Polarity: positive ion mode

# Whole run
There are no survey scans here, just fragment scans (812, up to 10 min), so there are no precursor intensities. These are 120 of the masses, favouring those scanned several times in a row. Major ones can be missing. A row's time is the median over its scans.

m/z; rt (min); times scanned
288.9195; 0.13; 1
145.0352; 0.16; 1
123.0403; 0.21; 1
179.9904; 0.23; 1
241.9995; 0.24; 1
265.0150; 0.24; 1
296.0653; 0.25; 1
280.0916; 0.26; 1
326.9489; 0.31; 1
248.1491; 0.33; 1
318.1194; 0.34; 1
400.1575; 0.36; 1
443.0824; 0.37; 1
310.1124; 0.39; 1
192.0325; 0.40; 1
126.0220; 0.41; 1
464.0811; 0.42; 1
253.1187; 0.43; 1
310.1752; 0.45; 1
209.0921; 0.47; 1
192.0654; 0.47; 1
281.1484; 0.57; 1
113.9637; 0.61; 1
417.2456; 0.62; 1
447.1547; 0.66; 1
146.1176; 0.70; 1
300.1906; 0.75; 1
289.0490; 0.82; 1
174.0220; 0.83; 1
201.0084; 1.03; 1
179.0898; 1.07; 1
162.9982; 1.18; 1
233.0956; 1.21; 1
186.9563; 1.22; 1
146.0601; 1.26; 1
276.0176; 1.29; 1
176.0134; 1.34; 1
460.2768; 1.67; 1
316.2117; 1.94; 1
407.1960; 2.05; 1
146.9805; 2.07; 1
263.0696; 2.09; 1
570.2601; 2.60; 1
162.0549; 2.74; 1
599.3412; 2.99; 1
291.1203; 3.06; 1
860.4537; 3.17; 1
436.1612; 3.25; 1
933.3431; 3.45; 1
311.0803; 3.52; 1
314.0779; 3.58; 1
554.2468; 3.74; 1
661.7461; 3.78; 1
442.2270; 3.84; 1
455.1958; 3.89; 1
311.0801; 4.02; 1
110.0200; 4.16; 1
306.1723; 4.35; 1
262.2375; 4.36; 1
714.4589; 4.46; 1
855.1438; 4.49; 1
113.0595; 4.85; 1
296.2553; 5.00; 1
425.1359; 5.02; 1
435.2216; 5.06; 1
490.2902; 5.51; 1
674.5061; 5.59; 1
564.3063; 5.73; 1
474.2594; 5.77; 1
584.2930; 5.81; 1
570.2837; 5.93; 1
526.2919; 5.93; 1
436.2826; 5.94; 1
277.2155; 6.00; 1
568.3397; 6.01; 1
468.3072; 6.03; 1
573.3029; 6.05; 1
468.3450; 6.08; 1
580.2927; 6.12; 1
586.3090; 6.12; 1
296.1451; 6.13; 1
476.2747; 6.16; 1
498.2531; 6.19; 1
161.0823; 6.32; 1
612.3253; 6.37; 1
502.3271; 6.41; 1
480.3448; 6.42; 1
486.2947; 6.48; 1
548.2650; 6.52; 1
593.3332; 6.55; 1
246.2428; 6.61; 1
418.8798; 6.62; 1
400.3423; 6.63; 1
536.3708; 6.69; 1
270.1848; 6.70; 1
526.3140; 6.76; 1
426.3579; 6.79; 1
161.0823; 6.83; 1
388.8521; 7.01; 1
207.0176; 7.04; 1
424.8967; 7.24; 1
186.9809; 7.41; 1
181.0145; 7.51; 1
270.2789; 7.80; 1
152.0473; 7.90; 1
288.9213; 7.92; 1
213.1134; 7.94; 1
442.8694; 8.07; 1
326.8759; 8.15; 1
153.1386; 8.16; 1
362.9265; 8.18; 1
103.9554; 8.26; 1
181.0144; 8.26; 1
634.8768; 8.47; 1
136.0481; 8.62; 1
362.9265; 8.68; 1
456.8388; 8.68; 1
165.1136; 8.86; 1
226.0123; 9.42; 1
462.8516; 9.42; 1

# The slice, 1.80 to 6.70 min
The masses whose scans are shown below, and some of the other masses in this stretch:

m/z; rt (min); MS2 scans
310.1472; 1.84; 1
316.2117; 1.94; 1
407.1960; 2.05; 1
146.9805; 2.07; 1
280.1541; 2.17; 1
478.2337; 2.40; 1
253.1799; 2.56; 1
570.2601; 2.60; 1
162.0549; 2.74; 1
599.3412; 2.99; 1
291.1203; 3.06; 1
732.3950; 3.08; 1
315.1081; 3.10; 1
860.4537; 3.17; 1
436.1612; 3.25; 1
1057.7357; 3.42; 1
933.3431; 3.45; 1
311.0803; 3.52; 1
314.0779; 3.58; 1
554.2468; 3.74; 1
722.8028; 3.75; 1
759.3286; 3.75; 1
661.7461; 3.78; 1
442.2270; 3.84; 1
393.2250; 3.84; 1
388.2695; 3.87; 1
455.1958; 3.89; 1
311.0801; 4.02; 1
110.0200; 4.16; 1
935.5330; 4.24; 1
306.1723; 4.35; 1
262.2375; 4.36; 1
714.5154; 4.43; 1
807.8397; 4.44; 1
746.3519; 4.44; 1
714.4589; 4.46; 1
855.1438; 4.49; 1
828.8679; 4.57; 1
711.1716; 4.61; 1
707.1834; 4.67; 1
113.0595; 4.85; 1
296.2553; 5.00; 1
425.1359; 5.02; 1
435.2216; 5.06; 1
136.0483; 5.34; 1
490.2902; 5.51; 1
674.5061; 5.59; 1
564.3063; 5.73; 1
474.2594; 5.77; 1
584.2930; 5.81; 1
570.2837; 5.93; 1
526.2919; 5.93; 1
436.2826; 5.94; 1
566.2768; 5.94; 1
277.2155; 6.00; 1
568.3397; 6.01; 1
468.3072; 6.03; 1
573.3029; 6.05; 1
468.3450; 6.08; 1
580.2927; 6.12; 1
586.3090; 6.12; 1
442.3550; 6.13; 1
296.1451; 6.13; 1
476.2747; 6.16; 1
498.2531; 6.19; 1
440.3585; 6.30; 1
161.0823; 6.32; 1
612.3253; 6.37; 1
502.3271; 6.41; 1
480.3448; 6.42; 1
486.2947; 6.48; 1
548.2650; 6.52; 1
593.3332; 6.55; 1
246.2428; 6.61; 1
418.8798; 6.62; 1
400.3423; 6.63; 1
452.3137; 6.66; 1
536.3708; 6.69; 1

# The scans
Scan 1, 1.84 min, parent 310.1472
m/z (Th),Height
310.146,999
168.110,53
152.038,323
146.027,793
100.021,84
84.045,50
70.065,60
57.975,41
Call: Ion formula probably C16H24NO3S+.
Annotated peaks:
310.146 = C16H24NO3S+ (precursor)
152.038 = C4H10NO3S+
146.027 = C5H8NO2S+
100.021 = C4H6NS+
84.045 = C4H6NO+
70.065 = C4H8N+
57.975 = CNS+
Chance of each structure for C16H23NO3S [M+H]+:
CCC(C)(C)c1ccc(OCC2NC(C(=O)O)CS2)cc1 (13%)
Cc1ccc(C(C)(C)C)c(OCC2NC(C(=O)O)CS2)c1 (6%)
something else (81%)

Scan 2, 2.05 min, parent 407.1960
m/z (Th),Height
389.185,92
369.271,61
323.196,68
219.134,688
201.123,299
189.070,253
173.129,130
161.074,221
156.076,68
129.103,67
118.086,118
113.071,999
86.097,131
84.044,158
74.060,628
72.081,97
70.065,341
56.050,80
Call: Ion C16H31N4O6S+, likely [M+H]+ of C16H30N4O6S; structure open.
Annotated peaks:
389.185 = C16H29N4O5S+ loss of H2O
219.134 = C9H19N2O4+
201.123 = C9H17N2O3+
173.129 = C8H17N2O2+
161.074 = C6H13N2OS+
156.076 = C6H10N3O2+
129.103 = C6H13N2O+
118.086 = C5H12NO2+
113.071 = C5H9N2O+
86.097 = C5H12N+
84.044 = C4H6NO+
74.060 = C3H8NO+
72.081 = C4H10N+
70.065 = C4H8N+
56.050 = C3H6N+
Chance of each structure for C16H30N4O6S [M+H]+:
CSCCC(NC(=O)CN)C(=O)NC(C(=O)NC(C(=O)O)C(C)C)C(C)O (in silico) (20%)
something else (80%)

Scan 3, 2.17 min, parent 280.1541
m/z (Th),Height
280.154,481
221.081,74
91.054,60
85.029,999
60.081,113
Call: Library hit: Phenylacetyl-carnitine; C15H22NO4; [M]+; C[N+](C)(C)CC(CC(=O)O)OC(=O)Cc1ccccc1.
Annotated peaks:
280.154 = C15H22NO4+ (precursor)
221.081 = C12H13O4+ (*CC(CC(=O)O)OC(=O)Cc1ccccc1)
91.054 = C7H7+ benzyl/tropylium
85.029 = C4H5O2+ acylcarnitine marker
60.081 = C3H10N+ protonated trimethylamine

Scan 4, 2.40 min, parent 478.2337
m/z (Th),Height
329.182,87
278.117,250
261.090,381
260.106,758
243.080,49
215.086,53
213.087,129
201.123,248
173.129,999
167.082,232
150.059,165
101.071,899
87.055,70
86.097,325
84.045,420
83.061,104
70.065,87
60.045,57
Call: Ion C19H36N5O7S+, likely [M+H]+ of C19H35N5O7S; structure open. Likely class: Polypeptides.
Annotated peaks:
329.182 = C14H25N4O5+
278.117 = C10H20N3O4S+
213.087 = C9H13N2O4+
201.123 = C9H17N2O3+
173.129 = C8H17N2O2+
167.082 = C8H11N2O2+
150.059 = C5H12NO2S+
101.071 = C4H9N2O+
87.055 = C3H7N2O+
86.097 = C5H12N+
84.045 = C4H6NO+
83.061 = C4H7N2+
70.065 = C4H8N+
60.045 = C2H6NO+
Chance of each structure for C19H35N5O7S [M+H]+:
CSCCC(NC(=O)C(CCC(N)=O)NC(=O)C(CC(C)C)NC(=O)C(N)CO)C(=O)O (in silico) (8%)
CCC(C)C(NC(=O)C(N)CO)C(=O)NC(CCC(N)=O)C(=O)NC(CCSC)C(=O)O (in silico) (6%)
something else (86%)

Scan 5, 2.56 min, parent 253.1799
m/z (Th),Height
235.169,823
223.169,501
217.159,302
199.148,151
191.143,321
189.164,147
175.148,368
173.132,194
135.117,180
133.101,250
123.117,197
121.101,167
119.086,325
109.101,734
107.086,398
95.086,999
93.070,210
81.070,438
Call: Ion C15H25O3+, likely [M+H]+ of C15H24O3; structure open.
Annotated peaks:
235.169 = C15H23O2+ loss of H2O
223.169 = C14H23O2+ loss of CH2O
217.159 = C15H21O+ loss of 2 H2O
199.148 = C15H19+ loss of 3 H2O
191.143 = C13H19O+ loss of C2H6O2
189.164 = C14H21+ loss of CH2O2 + H2O
175.148 = C13H19+ loss of C2H6O3
173.132 = C13H17+
135.117 = C10H15+
133.101 = C10H13+
123.117 = C9H15+
121.101 = C9H13+
119.086 = C9H11+
109.101 = C8H13+
107.086 = C8H11+
95.086 = C7H11+
93.070 = C7H9+
81.070 = C6H9+

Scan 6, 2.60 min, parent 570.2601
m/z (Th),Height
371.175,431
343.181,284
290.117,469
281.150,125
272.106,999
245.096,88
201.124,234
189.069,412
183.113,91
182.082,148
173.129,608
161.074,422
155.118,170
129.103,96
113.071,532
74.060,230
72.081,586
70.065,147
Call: Ion C25H40N5O8S+, likely [M+H]+ of C25H39N5O8S; structure open.
Annotated peaks:
281.150 = C14H21N2O4+
272.106 = C11H18N3O3S+
201.124 = C9H17N2O3+
183.113 = C9H15N2O2+
182.082 = C9H12NO3+
173.129 = C8H17N2O2+
161.074 = C6H13N2OS+
155.118 = C8H15N2O+
129.103 = C6H13N2O+
113.071 = C5H9N2O+
74.060 = C3H8NO+
72.081 = C4H10N+
70.065 = C4H8N+
Chance of each structure for C25H39N5O8S [M+H]+:
CSCCC(NC(=O)CN)C(=O)NC(C(=O)NC(C(=O)NC(Cc1ccc(O)cc1)C(=O)O)C(C)C)C(C)O (in silico) (19%)
something else (81%)

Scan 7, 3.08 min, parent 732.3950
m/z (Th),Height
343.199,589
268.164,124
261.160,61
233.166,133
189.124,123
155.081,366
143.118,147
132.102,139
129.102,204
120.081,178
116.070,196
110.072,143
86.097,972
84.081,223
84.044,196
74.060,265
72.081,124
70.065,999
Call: Small ions: 155.081 C7H11N2O2+, 143.118 C7H15N2O+, 132.102 C6H14NO2+, 129.102 C6H13N2O+, 120.081 C8H10N+, 116.070 C5H10NO2+, 110.072 C5H8N3+, 86.097 C5H12N+, 84.081 C5H10N+, 84.044 C4H6NO+, 74.060 C3H8NO+, 72.081 C4H10N+, 70.065 C4H8N+. Commonly read as 120.081 (phenylalanine immonium), 86.097 (leucine or isoleucine immonium), 84.081 (lysine or pipecolate immonium), though other structures fit.

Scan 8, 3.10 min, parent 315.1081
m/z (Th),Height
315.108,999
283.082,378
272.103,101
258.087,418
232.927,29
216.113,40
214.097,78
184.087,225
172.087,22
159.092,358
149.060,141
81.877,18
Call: Ion C15H15N4O4+, likely [M+H]+ of C15H14N4O4; structure open. Likely class: Pteridines and derivatives.
Annotated peaks:
315.108 = C15H15N4O4+ (precursor)
283.082 = C14H11N4O3+ loss of CH4O
272.103 = C14H14N3O3+ loss of HNCO
258.087 = C13H12N3O3+ loss of C2H3NO
216.113 = C12H14N3O+ loss of C3HNO3
214.097 = C12H12N3O+
184.087 = C11H10N3+
172.087 = C10H10N3+
159.092 = C10H11N2+
149.060 = C9H9O2+

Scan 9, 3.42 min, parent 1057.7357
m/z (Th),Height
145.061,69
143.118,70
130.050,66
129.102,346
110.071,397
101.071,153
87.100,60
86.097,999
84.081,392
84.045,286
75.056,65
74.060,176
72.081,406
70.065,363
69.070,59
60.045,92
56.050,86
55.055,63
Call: Small ions: 145.061 C5H9N2O3+, 143.118 C7H15N2O+, 130.050 C5H8NO3+, 129.102 C6H13N2O+, 110.071 C5H8N3+, 101.071 C4H9N2O+, 86.097 C5H12N+, 84.081 C5H10N+, 84.045 C4H6NO+, 75.056 C2H7N2O+, 74.060 C3H8NO+, 72.081 C4H10N+, 70.065 C4H8N+, 69.070 C5H9+, 60.045 C2H6NO+, 56.050 C3H6N+, 55.055 C4H7+. Commonly read as 110.071 (histidine immonium), 86.097 (leucine or isoleucine immonium), 84.081 (lysine or pipecolate immonium), though other structures fit.

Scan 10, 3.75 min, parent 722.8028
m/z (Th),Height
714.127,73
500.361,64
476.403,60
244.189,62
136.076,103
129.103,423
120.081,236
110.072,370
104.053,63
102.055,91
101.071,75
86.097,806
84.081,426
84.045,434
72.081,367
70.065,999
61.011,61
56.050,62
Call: Small ions: 136.076 C8H10NO+, 129.103 C6H13N2O+, 120.081 C8H10N+, 110.072 C5H8N3+, 102.055 C4H8NO2+, 101.071 C4H9N2O+, 86.097 C5H12N+, 84.081 C5H10N+, 84.045 C4H6NO+, 72.081 C4H10N+, 70.065 C4H8N+. Commonly read as 120.081 (phenylalanine immonium), 110.072 (histidine immonium), 86.097 (leucine or isoleucine immonium), though other structures fit.

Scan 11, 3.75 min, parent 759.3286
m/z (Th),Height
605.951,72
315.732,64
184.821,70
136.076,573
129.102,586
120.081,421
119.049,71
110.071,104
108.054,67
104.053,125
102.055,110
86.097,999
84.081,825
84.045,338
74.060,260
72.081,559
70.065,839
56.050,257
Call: Small ions: 136.076 C8H10NO+, 129.102 C6H13N2O+, 120.081 C8H10N+, 110.071 C5H8N3+, 102.055 C4H8NO2+, 86.097 C5H12N+, 84.081 C5H10N+, 84.045 C4H6NO+, 74.060 C3H8NO+, 72.081 C4H10N+, 70.065 C4H8N+, 56.050 C3H6N+. Commonly read as 136.076 (tyrosine immonium), 120.081 (phenylalanine immonium), 86.097 (leucine or isoleucine immonium), though other structures fit. Formula candidates: C45H47N2O9+ 0.09.

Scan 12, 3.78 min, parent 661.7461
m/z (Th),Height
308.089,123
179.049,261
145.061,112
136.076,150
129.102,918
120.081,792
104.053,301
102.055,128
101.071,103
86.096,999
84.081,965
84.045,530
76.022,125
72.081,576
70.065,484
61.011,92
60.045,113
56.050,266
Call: Small ions: 145.061 C5H9N2O3+, 136.076 C8H10NO+, 129.102 C6H13N2O+, 120.081 C8H10N+, 102.055 C4H8NO2+, 101.071 C4H9N2O+, 86.096 C5H12N+, 84.081 C5H10N+, 84.045 C4H6NO+, 72.081 C4H10N+, 70.065 C4H8N+, 60.045 C2H6NO+, 56.050 C3H6N+. Commonly read as 120.081 (phenylalanine immonium), 86.096 (leucine or isoleucine immonium), 84.081 (lysine or pipecolate immonium), though other structures fit.

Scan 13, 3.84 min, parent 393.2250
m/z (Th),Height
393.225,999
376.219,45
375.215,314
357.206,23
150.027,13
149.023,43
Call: [M+Na]+ of C20H34O6; best candidate, uncertain: 6-keto-PGF1a, CCCCCC(O)C=CC1C(O)CC(O)C1CC(=O)CCCCC(=O)O.
Annotated peaks:
393.225 = C20H34NaO6+ (precursor)
375.215 = C20H32NaO5+ loss of H2O
149.023 = C8H5O3+
Chance of each structure for C20H34O6 [M+Na]+:
6-keto-PGF1a, CCCCCC(O)C=CC1C(O)CC(O)C1CC(=O)CCCCC(=O)O (64%)
TXB2, CCCCCC(O)C=CC1OC(O)CC(O)C1CC=CCCCC(=O)O (12%)
19R-Hydroxy-PGE1, CC(O)CCCC(O)C=CC1C(O)CC(=O)C1CCCCCCC(=O)O (6%)
something else (18%)

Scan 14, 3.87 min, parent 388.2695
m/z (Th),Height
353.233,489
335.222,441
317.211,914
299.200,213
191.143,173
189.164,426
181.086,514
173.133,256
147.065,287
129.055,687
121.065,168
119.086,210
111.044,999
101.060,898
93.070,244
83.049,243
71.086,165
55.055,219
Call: Elutes with scan 13, and together they fit one molecule, C20H34O6, as [M+Na]+ there and [M+NH4]+ here. So this ion is probably C20H38NO6+.
Annotated peaks:
353.233 = C20H33O5+ loss of H2O + NH3
335.222 = C20H31O4+ loss of 2 H2O + NH3
317.211 = C20H29O3+
299.200 = C20H27O2+
191.143 = C13H19O+
189.164 = C14H21+
181.086 = C10H13O3+
173.133 = C13H17+
147.065 = C6H11O4+
129.055 = C6H9O3+
121.065 = C8H9O+
119.086 = C9H11+
111.044 = C6H7O2+
101.060 = C5H9O2+
93.070 = C7H9+
83.049 = C5H7O+
71.086 = C5H11+
55.055 = C4H7+

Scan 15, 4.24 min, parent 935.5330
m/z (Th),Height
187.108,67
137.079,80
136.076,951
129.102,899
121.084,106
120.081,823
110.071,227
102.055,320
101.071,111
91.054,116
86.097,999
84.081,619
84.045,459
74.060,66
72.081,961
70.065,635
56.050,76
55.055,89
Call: Small ions: 136.076 C8H10NO+, 129.102 C6H13N2O+, 120.081 C8H10N+, 110.071 C5H8N3+, 102.055 C4H8NO2+, 101.071 C4H9N2O+, 91.054 C7H7+, 86.097 C5H12N+, 84.081 C5H10N+, 84.045 C4H6NO+, 74.060 C3H8NO+, 72.081 C4H10N+, 70.065 C4H8N+, 56.050 C3H6N+, 55.055 C4H7+. Commonly read as 136.076 (tyrosine immonium), 120.081 (phenylalanine immonium), 110.071 (histidine immonium), though other structures fit.

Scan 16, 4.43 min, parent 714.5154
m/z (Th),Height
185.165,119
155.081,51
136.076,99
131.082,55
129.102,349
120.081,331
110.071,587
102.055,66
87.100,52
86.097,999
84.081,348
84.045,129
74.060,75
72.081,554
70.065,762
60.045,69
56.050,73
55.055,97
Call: Small ions: 155.081 C7H11N2O2+, 136.076 C8H10NO+, 131.082 C5H11N2O2+, 129.102 C6H13N2O+, 120.081 C8H10N+, 110.071 C5H8N3+, 102.055 C4H8NO2+, 86.097 C5H12N+, 84.081 C5H10N+, 84.045 C4H6NO+, 74.060 C3H8NO+, 72.081 C4H10N+, 70.065 C4H8N+, 60.045 C2H6NO+, 56.050 C3H6N+, 55.055 C4H7+. Commonly read as 120.081 (phenylalanine immonium), 110.071 (histidine immonium), 86.097 (leucine or isoleucine immonium), though other structures fit.

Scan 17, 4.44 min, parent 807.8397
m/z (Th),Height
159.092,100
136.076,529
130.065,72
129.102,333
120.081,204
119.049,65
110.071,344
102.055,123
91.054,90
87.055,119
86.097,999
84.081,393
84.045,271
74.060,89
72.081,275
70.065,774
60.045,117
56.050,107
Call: Small ions: 159.092 C10H11N2+, 136.076 C8H10NO+, 130.065 C9H8N+, 129.102 C6H13N2O+, 120.081 C8H10N+, 110.071 C5H8N3+, 102.055 C4H8NO2+, 91.054 C7H7+, 87.055 C3H7N2O+, 86.097 C5H12N+, 84.081 C5H10N+, 84.045 C4H6NO+, 74.060 C3H8NO+, 72.081 C4H10N+, 70.065 C4H8N+, 60.045 C2H6NO+, 56.050 C3H6N+. Commonly read as 136.076 (tyrosine immonium), 120.081 (phenylalanine immonium), 110.071 (histidine immonium), though other structures fit.

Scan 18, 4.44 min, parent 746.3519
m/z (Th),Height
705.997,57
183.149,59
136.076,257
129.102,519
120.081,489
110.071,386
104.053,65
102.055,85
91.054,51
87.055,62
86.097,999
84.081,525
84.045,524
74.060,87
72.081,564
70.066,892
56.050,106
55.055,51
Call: Small ions: 136.076 C8H10NO+, 129.102 C6H13N2O+, 120.081 C8H10N+, 110.071 C5H8N3+, 102.055 C4H8NO2+, 91.054 C7H7+, 87.055 C3H7N2O+, 86.097 C5H12N+, 84.081 C5H10N+, 84.045 C4H6NO+, 74.060 C3H8NO+, 72.081 C4H10N+, 70.066 C4H8N+, 56.050 C3H6N+, 55.055 C4H7+. Commonly read as 136.076 (tyrosine immonium), 120.081 (phenylalanine immonium), 110.071 (histidine immonium), though other structures fit.

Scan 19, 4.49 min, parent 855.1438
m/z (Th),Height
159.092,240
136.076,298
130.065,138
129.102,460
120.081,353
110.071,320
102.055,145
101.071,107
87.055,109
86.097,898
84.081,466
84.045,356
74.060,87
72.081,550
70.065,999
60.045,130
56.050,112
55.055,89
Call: Small ions: 159.092 C10H11N2+, 136.076 C8H10NO+, 130.065 C9H8N+, 129.102 C6H13N2O+, 120.081 C8H10N+, 110.071 C5H8N3+, 102.055 C4H8NO2+, 101.071 C4H9N2O+, 87.055 C3H7N2O+, 86.097 C5H12N+, 84.081 C5H10N+, 84.045 C4H6NO+, 74.060 C3H8NO+, 72.081 C4H10N+, 70.065 C4H8N+, 60.045 C2H6NO+, 56.050 C3H6N+, 55.055 C4H7+. Commonly read as 159.092 (tryptophan immonium), 136.076 (tyrosine immonium), 120.081 (phenylalanine immonium), though other structures fit.

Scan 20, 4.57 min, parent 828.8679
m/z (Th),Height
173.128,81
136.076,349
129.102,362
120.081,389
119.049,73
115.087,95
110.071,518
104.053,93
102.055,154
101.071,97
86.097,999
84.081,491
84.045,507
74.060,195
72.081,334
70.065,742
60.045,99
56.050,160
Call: Small ions: 173.128 C8H17N2O2+, 136.076 C8H10NO+, 129.102 C6H13N2O+, 120.081 C8H10N+, 115.087 C5H11N2O+, 110.071 C5H8N3+, 102.055 C4H8NO2+, 101.071 C4H9N2O+, 86.097 C5H12N+, 84.081 C5H10N+, 84.045 C4H6NO+, 74.060 C3H8NO+, 72.081 C4H10N+, 70.065 C4H8N+, 60.045 C2H6NO+, 56.050 C3H6N+. Commonly read as 136.076 (tyrosine immonium), 120.081 (phenylalanine immonium), 110.071 (histidine immonium), though other structures fit.

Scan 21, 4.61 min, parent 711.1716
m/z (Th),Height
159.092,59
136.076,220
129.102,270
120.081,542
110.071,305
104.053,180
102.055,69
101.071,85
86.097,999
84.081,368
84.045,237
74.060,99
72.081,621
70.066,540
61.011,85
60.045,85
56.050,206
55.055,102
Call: Small ions: 159.092 C10H11N2+, 136.076 C8H10NO+, 129.102 C6H13N2O+, 120.081 C8H10N+, 110.071 C5H8N3+, 102.055 C4H8NO2+, 101.071 C4H9N2O+, 86.097 C5H12N+, 84.081 C5H10N+, 84.045 C4H6NO+, 74.060 C3H8NO+, 72.081 C4H10N+, 70.066 C4H8N+, 60.045 C2H6NO+, 56.050 C3H6N+, 55.055 C4H7+. Commonly read as 136.076 (tyrosine immonium), 120.081 (phenylalanine immonium), 110.071 (histidine immonium), though other structures fit.

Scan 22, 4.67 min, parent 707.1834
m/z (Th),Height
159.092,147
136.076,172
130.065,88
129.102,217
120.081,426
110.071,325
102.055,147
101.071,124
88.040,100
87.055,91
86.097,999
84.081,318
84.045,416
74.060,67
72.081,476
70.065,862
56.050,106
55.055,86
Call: Small ions: 159.092 C10H11N2+, 136.076 C8H10NO+, 130.065 C9H8N+, 129.102 C6H13N2O+, 120.081 C8H10N+, 110.071 C5H8N3+, 102.055 C4H8NO2+, 101.071 C4H9N2O+, 88.040 C3H6NO2+, 87.055 C3H7N2O+, 86.097 C5H12N+, 84.081 C5H10N+, 84.045 C4H6NO+, 74.060 C3H8NO+, 72.081 C4H10N+, 70.065 C4H8N+, 56.050 C3H6N+, 55.055 C4H7+. Commonly read as 136.076 (tyrosine immonium), 120.081 (phenylalanine immonium), 110.071 (histidine immonium), though other structures fit. Formula candidates: C33H31N4O14+ 0.16.

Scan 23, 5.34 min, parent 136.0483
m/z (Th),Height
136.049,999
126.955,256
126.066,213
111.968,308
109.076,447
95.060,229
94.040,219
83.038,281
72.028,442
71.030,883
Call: Ion formula C4H7N3NaO+; adduct and structure open. This ion alone may not settle the call.

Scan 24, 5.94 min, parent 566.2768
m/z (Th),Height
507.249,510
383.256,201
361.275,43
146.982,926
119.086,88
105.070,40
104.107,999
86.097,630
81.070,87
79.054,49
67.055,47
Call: Small ions: 119.086 C9H11+, 104.107 C5H14NO+, 86.097 C5H12N+, 81.070 C6H9+. Commonly read as 104.107 (choline), 86.097 (leucine or isoleucine immonium), though other structures fit.

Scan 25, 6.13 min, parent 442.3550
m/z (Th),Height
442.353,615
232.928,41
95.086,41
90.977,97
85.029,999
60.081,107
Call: [M+H]+ of CAR 18:1;O, C25H47NO5.
Annotated peaks:
442.353 = C25H48NO5+ (precursor)
95.086 = C7H11+
85.029 = C4H5O2+
60.081 = C3H10N+

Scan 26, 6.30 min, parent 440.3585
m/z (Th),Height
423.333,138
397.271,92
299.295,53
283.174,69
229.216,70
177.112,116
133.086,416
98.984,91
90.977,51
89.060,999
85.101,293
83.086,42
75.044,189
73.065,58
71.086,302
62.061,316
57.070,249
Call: Ion formula C22H50NO7+; adduct and structure open.
Annotated peaks:
423.333 = C22H47O7+ loss of NH3
299.295 = C19H39O2+
283.174 = C12H27O7+
229.216 = C14H29O2+
177.112 = C8H17O4+
133.086 = C6H13O3+
89.060 = C4H9O2+
85.101 = C6H13+
83.086 = C6H11+
75.044 = C3H7O2+
73.065 = C4H9O+
71.086 = C5H11+
57.070 = C4H9+

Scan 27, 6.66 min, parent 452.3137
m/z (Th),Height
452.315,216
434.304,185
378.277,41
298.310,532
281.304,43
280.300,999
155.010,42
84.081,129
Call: Tentative: LPE O-17:1 (C22H46NO6P, [M+H]+).
Annotated peaks:
452.315 = C22H47NO6P+ (precursor)
378.277 = C19H41NO4P+ loss of C3H6O2
298.310 = C19H40NO+
280.300 = C19H38N+
155.010 = C3H8O5P+
84.081 = C5H10N+

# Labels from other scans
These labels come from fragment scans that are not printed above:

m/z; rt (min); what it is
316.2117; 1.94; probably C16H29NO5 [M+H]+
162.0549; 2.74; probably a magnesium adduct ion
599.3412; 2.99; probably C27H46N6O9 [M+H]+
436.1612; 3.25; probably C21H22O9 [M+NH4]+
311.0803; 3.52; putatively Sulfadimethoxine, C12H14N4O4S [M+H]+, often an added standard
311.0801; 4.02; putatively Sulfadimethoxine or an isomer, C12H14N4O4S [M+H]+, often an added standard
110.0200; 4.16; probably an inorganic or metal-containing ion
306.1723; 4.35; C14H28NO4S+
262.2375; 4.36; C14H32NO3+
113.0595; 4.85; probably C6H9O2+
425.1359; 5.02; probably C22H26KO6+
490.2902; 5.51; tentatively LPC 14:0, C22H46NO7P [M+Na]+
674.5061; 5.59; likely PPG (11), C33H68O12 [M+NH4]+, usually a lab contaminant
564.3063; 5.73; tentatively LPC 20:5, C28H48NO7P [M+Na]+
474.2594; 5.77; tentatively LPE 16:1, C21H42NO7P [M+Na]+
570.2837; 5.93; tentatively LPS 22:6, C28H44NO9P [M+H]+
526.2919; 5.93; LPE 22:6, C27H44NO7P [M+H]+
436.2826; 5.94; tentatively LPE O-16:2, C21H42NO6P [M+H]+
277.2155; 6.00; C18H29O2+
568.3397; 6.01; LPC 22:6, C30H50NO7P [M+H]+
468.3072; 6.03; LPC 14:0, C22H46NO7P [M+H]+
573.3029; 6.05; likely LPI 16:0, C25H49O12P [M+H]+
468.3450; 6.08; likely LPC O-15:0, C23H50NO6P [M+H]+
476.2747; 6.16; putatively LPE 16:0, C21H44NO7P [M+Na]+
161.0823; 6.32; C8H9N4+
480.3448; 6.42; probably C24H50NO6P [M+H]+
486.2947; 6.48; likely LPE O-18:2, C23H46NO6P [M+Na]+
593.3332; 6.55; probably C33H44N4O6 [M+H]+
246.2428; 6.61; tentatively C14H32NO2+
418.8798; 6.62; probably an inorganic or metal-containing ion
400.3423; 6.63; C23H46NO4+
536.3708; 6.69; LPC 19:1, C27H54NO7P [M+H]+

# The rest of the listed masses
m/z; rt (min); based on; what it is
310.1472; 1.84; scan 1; tentatively C16H24NO3S+
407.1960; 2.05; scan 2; probably C16H30N4O6S [M+H]+
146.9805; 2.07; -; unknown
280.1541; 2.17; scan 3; putatively Phenylacetyl-carnitine, C15H22NO4 [M]+
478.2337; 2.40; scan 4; probably C19H35N5O7S [M+H]+
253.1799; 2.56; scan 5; probably C15H24O3 [M+H]+
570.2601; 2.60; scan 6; probably C25H39N5O8S [M+H]+
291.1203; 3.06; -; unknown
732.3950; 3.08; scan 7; unknown
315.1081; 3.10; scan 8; probably C15H14N4O4 [M+H]+
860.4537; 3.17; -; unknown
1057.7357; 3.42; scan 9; unknown
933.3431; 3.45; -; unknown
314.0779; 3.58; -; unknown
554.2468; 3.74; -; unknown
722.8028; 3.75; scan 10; unknown
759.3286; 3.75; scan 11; unknown
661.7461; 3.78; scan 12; unknown
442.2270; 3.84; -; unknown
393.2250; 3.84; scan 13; tentatively 6-keto-PGF1a, C20H34O6 [M+Na]+
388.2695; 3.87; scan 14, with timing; probably [M+NH4]+ of the molecule that gives 393.2250 (tentatively 6-keto-PGF1a)
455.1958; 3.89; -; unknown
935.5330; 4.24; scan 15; unknown
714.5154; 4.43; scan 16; unknown
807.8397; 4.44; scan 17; unknown
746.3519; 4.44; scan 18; unknown
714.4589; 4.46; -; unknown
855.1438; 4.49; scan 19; unknown
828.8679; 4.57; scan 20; unknown
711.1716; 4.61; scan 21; unknown
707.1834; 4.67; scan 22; unknown
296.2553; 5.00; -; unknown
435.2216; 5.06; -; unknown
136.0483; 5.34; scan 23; probably C4H7N3NaO+
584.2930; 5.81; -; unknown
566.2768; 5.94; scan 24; unknown
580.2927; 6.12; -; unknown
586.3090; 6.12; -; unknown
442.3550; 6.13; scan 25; CAR 18:1;O, C25H47NO5 [M+H]+
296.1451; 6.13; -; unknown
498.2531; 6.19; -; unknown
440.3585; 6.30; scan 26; C22H50NO7+, in a PEG-type series, so probably a contaminant
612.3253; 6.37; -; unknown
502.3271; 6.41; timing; probably [M+Na]+ of the molecule that gives 480.3448 (C24H50NO6P)
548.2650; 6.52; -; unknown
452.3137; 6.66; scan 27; tentatively LPE O-17:1 or an isomer, C22H46NO6P [M+H]+

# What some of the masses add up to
- At 3.84 min, 2 masses probably come from one molecule, tentatively 6-keto-PGF1a (C20H34O6): 393.2250 [M+Na]+ and 388.2695 [M+NH4]+.
- At 6.42 min, 2 masses probably come from one molecule, C24H50NO6P: 480.3448 [M+H]+ and 502.3271 [M+Na]+.